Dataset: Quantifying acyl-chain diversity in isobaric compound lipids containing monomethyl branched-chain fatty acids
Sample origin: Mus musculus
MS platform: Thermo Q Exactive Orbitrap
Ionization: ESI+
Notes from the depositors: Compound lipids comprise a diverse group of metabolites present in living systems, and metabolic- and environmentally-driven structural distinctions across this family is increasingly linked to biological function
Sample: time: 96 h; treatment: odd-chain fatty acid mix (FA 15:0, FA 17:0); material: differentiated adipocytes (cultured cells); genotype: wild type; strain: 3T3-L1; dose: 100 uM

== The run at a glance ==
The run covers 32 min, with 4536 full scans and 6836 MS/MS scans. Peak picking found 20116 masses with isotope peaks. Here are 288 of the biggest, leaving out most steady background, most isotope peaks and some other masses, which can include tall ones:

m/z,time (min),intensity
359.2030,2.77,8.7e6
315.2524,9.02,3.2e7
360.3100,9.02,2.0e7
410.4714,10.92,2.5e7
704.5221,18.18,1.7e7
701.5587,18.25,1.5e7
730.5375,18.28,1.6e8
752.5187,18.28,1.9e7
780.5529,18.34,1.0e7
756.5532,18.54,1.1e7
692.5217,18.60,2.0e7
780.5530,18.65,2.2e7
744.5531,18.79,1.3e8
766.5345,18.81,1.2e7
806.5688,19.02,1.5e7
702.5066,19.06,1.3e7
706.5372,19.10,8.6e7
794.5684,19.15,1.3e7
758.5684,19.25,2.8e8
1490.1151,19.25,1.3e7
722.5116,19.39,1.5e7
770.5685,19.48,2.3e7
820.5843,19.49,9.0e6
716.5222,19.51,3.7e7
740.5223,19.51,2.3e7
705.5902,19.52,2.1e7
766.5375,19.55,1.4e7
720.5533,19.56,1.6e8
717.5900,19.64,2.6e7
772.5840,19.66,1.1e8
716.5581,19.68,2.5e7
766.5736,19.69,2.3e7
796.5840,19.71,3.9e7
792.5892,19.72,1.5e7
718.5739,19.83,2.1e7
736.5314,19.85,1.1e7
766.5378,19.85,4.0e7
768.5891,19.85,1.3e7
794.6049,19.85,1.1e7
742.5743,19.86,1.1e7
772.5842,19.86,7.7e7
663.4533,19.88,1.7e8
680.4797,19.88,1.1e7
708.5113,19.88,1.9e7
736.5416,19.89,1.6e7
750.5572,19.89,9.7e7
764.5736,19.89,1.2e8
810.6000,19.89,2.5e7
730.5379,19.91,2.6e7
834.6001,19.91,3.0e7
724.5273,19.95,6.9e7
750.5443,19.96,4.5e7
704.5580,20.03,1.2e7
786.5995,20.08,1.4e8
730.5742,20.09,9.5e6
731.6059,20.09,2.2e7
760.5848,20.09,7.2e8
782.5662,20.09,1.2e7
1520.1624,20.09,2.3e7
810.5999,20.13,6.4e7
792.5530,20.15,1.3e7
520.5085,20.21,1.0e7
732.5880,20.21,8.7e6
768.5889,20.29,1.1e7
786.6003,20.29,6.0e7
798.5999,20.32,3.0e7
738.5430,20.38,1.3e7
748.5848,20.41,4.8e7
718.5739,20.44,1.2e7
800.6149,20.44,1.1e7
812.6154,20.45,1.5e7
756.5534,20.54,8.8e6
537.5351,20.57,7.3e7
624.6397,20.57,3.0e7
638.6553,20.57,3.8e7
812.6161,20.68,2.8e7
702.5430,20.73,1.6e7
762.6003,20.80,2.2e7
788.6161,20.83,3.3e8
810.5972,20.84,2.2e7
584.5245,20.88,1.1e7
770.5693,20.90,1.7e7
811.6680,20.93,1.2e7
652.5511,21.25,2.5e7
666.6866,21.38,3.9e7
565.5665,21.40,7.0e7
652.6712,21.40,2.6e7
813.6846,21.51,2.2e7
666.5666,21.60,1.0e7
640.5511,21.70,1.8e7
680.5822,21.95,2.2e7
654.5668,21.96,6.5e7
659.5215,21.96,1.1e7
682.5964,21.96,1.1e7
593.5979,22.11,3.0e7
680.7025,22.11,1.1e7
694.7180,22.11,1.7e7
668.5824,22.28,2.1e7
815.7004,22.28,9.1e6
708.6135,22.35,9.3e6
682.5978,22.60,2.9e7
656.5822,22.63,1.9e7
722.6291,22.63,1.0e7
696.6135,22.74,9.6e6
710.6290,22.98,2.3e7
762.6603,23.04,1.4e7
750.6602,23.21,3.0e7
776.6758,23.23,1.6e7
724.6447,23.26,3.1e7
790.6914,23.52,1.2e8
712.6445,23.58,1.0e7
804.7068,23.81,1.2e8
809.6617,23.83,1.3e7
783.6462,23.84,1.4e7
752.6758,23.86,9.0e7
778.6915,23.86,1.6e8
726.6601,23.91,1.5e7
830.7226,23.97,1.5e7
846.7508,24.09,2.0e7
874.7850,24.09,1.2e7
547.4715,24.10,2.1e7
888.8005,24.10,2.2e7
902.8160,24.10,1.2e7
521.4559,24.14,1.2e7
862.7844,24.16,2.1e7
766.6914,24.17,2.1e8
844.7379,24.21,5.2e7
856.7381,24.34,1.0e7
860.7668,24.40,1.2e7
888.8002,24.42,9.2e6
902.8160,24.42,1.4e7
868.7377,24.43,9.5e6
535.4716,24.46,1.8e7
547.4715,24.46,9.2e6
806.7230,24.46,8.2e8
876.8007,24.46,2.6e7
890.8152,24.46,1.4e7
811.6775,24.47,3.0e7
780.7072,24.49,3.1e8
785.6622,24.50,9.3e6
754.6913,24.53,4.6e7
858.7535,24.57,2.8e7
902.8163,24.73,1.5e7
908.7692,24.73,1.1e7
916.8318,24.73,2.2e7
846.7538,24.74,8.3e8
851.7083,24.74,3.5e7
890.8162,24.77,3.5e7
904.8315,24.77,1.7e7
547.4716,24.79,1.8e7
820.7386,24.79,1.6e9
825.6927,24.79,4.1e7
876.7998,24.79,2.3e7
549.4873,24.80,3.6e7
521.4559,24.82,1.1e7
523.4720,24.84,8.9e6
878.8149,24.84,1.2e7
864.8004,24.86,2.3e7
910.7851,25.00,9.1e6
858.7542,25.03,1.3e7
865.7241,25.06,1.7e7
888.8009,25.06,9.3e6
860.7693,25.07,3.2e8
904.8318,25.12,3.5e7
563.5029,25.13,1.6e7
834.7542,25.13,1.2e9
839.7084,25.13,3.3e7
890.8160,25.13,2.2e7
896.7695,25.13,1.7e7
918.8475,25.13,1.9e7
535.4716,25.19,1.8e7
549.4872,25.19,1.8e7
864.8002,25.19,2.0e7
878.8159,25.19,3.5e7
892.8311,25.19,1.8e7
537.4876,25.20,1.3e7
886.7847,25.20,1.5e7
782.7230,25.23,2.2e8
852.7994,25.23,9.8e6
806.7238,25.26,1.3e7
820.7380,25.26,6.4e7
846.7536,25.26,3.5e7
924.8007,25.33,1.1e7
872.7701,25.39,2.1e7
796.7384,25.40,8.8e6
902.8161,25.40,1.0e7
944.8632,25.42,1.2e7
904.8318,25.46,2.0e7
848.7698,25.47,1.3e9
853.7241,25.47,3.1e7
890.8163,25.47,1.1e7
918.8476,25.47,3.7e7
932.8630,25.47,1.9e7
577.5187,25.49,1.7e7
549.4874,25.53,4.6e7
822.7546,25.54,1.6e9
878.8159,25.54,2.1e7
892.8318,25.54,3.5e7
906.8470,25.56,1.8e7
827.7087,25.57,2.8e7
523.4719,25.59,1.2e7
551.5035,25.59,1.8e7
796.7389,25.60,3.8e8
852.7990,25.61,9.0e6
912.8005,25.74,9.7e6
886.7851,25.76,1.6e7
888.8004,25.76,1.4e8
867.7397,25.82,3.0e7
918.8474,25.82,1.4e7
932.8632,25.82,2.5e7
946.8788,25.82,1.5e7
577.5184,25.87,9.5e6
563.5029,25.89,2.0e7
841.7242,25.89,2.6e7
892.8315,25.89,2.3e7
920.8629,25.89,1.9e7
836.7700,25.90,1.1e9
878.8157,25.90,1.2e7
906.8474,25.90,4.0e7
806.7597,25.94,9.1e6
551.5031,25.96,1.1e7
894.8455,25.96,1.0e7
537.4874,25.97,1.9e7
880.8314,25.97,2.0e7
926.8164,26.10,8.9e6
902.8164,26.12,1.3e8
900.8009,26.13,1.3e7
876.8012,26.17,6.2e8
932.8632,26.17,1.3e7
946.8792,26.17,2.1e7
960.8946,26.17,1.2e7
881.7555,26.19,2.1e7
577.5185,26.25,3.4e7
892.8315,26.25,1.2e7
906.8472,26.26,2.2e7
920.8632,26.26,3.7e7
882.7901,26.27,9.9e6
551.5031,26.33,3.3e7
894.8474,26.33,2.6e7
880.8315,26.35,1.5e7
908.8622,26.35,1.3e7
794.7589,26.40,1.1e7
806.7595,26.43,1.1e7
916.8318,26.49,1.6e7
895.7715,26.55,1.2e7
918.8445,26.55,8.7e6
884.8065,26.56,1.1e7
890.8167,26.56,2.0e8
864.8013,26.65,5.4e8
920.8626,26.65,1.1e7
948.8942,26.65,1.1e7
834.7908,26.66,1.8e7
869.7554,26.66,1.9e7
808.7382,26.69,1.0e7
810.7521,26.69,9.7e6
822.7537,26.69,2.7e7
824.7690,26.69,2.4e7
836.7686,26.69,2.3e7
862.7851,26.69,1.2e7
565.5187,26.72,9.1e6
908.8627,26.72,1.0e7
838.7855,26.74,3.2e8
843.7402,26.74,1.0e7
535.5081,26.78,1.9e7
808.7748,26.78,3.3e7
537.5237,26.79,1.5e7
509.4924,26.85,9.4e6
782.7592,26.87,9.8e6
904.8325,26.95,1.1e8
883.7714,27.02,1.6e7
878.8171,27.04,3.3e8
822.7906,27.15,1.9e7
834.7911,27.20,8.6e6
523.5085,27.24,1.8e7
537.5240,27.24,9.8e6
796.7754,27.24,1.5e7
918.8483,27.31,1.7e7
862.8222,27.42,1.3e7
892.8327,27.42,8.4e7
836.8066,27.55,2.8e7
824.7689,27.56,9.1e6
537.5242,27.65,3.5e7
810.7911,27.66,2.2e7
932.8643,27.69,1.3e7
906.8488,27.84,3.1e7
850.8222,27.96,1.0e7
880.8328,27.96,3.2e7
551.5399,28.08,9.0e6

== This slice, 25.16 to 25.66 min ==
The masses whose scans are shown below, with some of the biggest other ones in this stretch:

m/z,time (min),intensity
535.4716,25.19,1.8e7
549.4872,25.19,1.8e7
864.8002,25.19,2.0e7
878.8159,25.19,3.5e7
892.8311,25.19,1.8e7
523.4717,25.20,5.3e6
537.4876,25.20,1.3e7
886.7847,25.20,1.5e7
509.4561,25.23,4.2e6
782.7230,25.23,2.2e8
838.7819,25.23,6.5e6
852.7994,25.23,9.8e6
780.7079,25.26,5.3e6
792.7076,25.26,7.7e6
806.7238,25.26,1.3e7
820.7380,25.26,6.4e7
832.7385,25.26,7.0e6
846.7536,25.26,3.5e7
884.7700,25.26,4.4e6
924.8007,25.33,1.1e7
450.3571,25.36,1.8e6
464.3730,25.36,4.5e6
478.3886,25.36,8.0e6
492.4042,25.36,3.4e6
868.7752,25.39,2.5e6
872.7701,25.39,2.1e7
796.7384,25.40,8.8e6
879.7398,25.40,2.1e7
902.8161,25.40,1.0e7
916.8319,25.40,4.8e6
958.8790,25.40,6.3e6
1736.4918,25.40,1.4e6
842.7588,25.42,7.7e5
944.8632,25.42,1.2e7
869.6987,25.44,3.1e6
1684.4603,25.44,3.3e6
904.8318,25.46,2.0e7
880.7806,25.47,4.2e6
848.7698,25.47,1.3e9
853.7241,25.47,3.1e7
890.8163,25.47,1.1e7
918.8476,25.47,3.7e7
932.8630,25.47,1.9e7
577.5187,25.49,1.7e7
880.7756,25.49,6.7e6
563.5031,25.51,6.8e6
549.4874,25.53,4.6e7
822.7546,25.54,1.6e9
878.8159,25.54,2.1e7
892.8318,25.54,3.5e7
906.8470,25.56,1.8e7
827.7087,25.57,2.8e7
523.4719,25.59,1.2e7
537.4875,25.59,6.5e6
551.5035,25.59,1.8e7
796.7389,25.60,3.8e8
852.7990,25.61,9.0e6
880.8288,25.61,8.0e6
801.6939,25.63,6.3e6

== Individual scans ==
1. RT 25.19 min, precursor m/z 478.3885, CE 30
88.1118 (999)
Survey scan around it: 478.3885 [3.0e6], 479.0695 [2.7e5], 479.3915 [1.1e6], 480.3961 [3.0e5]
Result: Best ion formula, uncertain: C29H52NO4+. Likely class: Steroids and steroid derivatives. This scan alone may not settle the call.
Peaks: 88.1118: C5H14N+

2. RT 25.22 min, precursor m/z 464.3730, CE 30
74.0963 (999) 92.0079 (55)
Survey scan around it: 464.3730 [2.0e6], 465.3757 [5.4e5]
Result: Best ion formula, uncertain: C28H50NO4+.
Peaks: 74.0963: C4H12N+

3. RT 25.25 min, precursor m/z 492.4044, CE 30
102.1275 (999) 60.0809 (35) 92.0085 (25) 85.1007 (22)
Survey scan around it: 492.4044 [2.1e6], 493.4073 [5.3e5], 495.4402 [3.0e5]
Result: Best ion formula, uncertain: C30H54NO4+.

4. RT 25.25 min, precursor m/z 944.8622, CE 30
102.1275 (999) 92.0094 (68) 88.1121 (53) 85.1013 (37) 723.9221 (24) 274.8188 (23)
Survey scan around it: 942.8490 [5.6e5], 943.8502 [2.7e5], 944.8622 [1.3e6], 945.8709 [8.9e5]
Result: Best ion formula, uncertain: C60H114NO6+. This scan alone may not settle the call.

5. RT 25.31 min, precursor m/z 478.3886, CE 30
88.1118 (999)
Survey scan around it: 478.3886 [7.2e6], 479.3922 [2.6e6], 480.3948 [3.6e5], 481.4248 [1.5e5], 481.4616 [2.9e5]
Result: Best ion formula, uncertain: C29H52NO4+. Likely class: Steroids and steroid derivatives. This scan alone may not settle the call.
Peaks: 88.1118: C5H14N+

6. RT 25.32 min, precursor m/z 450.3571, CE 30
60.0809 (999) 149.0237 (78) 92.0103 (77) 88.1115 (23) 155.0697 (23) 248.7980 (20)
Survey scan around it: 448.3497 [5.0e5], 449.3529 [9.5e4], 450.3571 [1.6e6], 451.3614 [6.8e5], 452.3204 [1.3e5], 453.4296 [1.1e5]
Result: Composition C27H48NO4+; not identified further. This scan alone may not settle the call.
Peaks: 60.0809: C3H10N+; 149.0237: C8H5O3+

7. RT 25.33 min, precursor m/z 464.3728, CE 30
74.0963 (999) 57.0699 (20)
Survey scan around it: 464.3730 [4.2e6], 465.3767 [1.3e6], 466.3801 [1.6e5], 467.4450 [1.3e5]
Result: Best ion formula, uncertain: C28H50NO4+.
Peaks: 74.0963: C4H12N+

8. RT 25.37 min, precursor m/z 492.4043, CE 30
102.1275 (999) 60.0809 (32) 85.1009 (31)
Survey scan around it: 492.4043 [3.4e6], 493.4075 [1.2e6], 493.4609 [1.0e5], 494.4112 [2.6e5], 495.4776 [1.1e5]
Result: Best ion formula, uncertain: C30H54NO4+.

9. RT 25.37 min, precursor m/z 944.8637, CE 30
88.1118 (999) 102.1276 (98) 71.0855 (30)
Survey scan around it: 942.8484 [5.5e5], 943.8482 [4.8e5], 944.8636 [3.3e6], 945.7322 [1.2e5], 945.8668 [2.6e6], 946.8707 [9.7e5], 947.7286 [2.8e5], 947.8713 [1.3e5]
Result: Best ion formula, uncertain: C60H114NO6+.

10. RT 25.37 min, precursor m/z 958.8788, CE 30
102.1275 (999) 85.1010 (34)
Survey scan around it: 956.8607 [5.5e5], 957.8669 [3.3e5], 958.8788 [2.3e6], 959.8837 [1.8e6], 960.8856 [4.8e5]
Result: Best ion formula, uncertain: C61H116NO6+.

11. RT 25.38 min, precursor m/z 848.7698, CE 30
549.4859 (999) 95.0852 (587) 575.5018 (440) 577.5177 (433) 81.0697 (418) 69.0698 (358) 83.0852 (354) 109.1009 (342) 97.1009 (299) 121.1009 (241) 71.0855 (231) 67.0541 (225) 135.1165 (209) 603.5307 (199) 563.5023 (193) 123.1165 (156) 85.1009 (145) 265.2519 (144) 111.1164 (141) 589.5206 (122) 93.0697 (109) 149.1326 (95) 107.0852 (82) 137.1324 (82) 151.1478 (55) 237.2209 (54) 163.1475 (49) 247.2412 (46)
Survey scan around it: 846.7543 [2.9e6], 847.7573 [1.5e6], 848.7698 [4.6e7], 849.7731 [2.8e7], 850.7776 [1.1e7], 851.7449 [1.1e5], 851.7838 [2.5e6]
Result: triacylglycerol; TG 50:2; C53H98O6; [M+NH4]+.
Peaks: 67.0541: C5H7+; 69.0698: C5H9+; 71.0855: C5H11+; 81.0697: C6H9+; 83.0852: C6H11+; 85.1009: C6H13+; 93.0697: C7H9+; 95.0852: C7H11+; 97.1009: C7H13+; 107.0852: C8H11+; 109.1009: C8H13+; 111.1164: C8H15+; 121.1009: C9H13+; 123.1165: C9H15+; 135.1165: C10H15+; 137.1324: C10H17+; 149.1326: C11H17+; 151.1478: C11H19+; 163.1475: C12H19+; 237.2209: C16H29O+; 247.2412: C18H31+; 265.2519: C18H33O+; 549.4859: C35H65O4+; 563.5023: C36H67O4+; 575.5018: C37H67O4+; 577.5177: C37H69O4+

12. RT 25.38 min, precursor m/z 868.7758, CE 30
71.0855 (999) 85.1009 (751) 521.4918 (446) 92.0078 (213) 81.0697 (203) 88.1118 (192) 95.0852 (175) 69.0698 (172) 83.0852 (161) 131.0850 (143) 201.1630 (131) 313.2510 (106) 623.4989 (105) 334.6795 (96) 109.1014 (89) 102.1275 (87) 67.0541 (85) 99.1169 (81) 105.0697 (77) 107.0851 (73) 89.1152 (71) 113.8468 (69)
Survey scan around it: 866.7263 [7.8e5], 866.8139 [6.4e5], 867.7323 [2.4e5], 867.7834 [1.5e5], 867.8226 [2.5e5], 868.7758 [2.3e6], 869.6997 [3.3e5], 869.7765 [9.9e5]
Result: Best ion formula, uncertain: C56H102NO5+. This ion alone may not settle the call.
Peaks: 67.0541: C5H7+; 69.0698: C5H9+; 71.0855: C5H11+; 81.0697: C6H9+; 83.0852: C6H11+; 85.1009: C6H13+; 88.1118: C5H14N+; 95.0852: C7H11+; 99.1169: C7H15+; 102.1275: C6H16N+; 105.0697: C8H9+; 107.0851: C8H11+; 109.1014: C8H13+; 131.0850: C10H11+; 201.1630: C15H21+; 313.2510: C22H33O+; 521.4918: C34H65O3+

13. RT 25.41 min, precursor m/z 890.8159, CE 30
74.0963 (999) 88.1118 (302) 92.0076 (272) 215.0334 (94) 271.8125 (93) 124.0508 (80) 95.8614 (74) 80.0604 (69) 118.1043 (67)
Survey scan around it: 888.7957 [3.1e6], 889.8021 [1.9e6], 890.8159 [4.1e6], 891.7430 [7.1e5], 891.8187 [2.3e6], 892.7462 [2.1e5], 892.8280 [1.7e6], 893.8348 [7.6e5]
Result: Composition C56H108NO6+; not identified further. This scan alone may not settle the call.

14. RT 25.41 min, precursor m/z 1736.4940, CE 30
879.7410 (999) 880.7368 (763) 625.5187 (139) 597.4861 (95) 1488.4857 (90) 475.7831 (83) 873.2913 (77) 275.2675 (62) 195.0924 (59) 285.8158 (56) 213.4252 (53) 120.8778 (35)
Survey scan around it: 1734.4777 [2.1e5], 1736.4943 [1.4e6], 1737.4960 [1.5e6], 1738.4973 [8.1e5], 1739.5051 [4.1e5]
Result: Best ion formula, uncertain: C110H200NaO12+. This ion alone may not settle the call. Much of the strong signal is not assigned to this ion.

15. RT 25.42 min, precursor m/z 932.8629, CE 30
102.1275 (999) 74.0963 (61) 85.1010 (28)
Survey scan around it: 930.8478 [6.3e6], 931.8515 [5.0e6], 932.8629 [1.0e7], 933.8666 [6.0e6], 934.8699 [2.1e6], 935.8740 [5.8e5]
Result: Best ion formula, uncertain: C59H114NO6+.

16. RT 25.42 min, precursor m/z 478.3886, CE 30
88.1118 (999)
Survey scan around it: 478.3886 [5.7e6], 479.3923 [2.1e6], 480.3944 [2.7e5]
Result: Best ion formula, uncertain: C29H52NO4+. Likely class: Steroids and steroid derivatives. This scan alone may not settle the call.
Peaks: 88.1118: C5H14N+

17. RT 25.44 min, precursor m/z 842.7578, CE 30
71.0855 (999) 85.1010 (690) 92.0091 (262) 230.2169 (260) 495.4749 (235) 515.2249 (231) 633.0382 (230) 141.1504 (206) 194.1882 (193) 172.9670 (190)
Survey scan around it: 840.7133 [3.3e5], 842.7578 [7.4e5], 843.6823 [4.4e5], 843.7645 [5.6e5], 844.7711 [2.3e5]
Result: Fragments with one fitting formula: 85.1010 C6H13+, 71.0855 C5H11+. Formula: undetermined. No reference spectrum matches.

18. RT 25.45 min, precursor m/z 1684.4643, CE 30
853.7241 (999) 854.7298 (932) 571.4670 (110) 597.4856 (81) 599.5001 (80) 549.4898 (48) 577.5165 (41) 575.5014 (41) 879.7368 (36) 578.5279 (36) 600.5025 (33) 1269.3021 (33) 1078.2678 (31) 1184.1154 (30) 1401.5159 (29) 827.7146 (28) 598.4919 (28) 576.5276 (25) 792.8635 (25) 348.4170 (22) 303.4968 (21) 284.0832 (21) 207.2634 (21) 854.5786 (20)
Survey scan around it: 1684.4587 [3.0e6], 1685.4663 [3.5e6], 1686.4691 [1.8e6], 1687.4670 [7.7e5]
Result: Elutes with scan 11, and the two masses fit one molecule, C53H98O6, as [M+NH4]+ there and [2M+Na]+ here. So this ion is probably C106H196NaO12+.

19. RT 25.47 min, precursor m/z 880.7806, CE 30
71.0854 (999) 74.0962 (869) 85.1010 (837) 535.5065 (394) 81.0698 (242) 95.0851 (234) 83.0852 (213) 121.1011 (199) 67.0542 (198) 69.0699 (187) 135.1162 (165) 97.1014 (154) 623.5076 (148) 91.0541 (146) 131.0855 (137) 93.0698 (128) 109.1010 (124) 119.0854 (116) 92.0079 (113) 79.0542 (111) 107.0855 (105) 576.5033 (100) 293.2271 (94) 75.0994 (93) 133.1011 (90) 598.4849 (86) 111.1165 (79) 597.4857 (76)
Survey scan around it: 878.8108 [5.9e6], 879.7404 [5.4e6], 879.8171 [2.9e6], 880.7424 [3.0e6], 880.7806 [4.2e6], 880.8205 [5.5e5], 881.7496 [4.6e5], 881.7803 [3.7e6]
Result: Fragments with one fitting formula: 135.1162 C10H15+, 133.1011 C10H13+, 131.0855 C10H11+, 121.1011 C9H13+, 119.0854 C9H11+, 111.1165 C8H15+, 109.1010 C8H13+, 107.0855 C8H11+, 97.1014 C7H13+, 95.0851 C7H11+, 93.0698 C7H9+, 91.0541 C7H7+, 85.1010 C6H13+, 83.0852 C6H11+, 81.0698 C6H9+, 79.0542 C6H7+, 74.0962 C4H12N+, 71.0854 C5H11+, 69.0699 C5H9+, 67.0542 C5H7+. Formula: undetermined. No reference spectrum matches.

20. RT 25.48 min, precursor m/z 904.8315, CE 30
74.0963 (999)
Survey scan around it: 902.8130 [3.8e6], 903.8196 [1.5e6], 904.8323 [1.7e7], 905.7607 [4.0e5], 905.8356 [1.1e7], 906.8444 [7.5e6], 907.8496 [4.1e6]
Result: Best ion formula, uncertain: C57H110NO6+.

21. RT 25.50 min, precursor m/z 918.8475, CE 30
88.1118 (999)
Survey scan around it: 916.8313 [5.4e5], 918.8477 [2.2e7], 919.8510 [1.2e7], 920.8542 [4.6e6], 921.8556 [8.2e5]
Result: Best ion formula, uncertain: C58H112NO6+. Likely class: Glycerolipids. This scan alone may not settle the call.

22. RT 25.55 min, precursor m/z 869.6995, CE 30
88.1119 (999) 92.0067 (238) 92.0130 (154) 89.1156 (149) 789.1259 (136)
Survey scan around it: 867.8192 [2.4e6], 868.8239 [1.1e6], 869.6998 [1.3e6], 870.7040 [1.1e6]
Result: Appears at about the same time as scan 11, and the two masses fit one molecule, C53H98O6, as [M+NH4]+ there and [M+K]+ here. That would make the ion C53H98KO6+.

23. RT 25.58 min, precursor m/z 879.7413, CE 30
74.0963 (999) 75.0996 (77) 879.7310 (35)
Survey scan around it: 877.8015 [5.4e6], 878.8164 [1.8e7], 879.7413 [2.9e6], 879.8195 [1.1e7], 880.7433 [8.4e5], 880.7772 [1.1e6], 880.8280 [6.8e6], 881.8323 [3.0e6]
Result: Composition C55H100NaO6+; not identified further. This scan alone may not settle the call. Much of the strong signal is not assigned to this ion. The spectrum may be mixed.

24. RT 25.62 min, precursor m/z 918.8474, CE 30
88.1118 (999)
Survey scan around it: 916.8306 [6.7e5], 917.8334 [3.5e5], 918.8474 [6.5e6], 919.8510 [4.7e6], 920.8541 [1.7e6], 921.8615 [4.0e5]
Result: Best ion formula, uncertain: C58H112NO6+. Likely class: Glycerolipids.

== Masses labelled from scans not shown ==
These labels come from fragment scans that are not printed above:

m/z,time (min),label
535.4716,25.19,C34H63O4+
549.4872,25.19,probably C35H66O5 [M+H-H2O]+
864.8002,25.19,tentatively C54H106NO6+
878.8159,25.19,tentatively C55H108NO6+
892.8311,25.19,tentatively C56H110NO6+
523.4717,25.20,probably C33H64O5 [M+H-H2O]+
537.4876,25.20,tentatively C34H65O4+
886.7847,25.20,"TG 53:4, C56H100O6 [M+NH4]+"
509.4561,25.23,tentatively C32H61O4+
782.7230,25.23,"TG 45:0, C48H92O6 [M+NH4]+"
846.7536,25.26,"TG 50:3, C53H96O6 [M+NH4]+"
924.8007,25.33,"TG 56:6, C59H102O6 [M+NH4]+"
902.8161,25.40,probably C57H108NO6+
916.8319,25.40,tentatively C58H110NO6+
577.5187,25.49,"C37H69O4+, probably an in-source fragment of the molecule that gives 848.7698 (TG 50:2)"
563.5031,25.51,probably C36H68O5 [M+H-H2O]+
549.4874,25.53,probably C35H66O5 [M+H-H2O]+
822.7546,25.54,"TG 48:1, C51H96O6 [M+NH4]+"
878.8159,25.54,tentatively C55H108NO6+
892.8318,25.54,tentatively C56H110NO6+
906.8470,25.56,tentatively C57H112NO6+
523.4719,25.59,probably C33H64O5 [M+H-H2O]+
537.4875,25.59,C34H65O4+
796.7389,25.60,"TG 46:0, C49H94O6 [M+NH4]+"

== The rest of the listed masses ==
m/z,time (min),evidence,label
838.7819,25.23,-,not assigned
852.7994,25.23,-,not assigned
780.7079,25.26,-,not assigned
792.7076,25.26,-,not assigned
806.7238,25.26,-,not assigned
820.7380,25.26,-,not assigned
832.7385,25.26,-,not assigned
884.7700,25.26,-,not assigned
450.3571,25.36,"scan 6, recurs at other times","probably C27H48NO4+ (perhaps background, or a peak's tail)"
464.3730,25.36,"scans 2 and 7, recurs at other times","tentatively C28H50NO4+ (perhaps background, or a peak's tail)"
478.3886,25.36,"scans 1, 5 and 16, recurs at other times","tentatively C29H52NO4+ (perhaps background, or a peak's tail)"
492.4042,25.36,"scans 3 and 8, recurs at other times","tentatively C30H54NO4+ (perhaps background, or a peak's tail)"
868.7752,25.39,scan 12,tentatively C56H102NO5+
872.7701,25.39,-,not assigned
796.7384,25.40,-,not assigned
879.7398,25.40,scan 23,probably C55H100NaO6+ (the spectrum may be mixed)
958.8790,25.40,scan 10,tentatively C61H116NO6+
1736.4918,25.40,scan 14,tentatively C110H200NaO12+ (the spectrum may be mixed)
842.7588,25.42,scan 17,not assigned
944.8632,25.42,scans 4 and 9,tentatively C60H114NO6+
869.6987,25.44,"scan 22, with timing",probably [M+K]+ of the molecule that gives 848.7698 (TG 50:2)
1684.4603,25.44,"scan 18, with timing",probably [2M+Na]+ of the molecule that gives 848.7698 (TG 50:2)
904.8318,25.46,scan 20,tentatively C57H110NO6+
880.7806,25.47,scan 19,not assigned
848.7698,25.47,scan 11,"TG 50:2, C53H98O6 [M+NH4]+"
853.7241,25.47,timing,probably [M+Na]+ of the molecule that gives 848.7698 (TG 50:2)
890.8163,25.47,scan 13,probably C56H108NO6+
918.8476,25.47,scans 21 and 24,tentatively C58H112NO6+
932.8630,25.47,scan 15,tentatively C59H114NO6+
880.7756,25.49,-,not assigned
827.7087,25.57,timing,probably [M+Na]+ of the molecule that gives 822.7546 (TG 48:1)
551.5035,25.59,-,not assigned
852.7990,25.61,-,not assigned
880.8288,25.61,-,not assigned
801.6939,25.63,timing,probably [M+Na]+ of the molecule that gives 796.7389 (TG 46:0)

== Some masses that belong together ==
- At 25.47 min, 5 masses probably come from one molecule, TG 50:2 (C53H98O6): 848.7698 [M+NH4]+, 853.7241 [M+Na]+, 869.6987 [M+K]+, 1684.4603 [2M+Na]+ and 577.5187 fragment.
- At 25.54 min, 2 masses probably come from one molecule, TG 48:1 (C51H96O6): 822.7546 [M+NH4]+ and 827.7087 [M+Na]+.
- At 25.60 min, 2 masses probably come from one molecule, TG 46:0 (C49H94O6): 796.7389 [M+NH4]+ and 801.6939 [M+Na]+.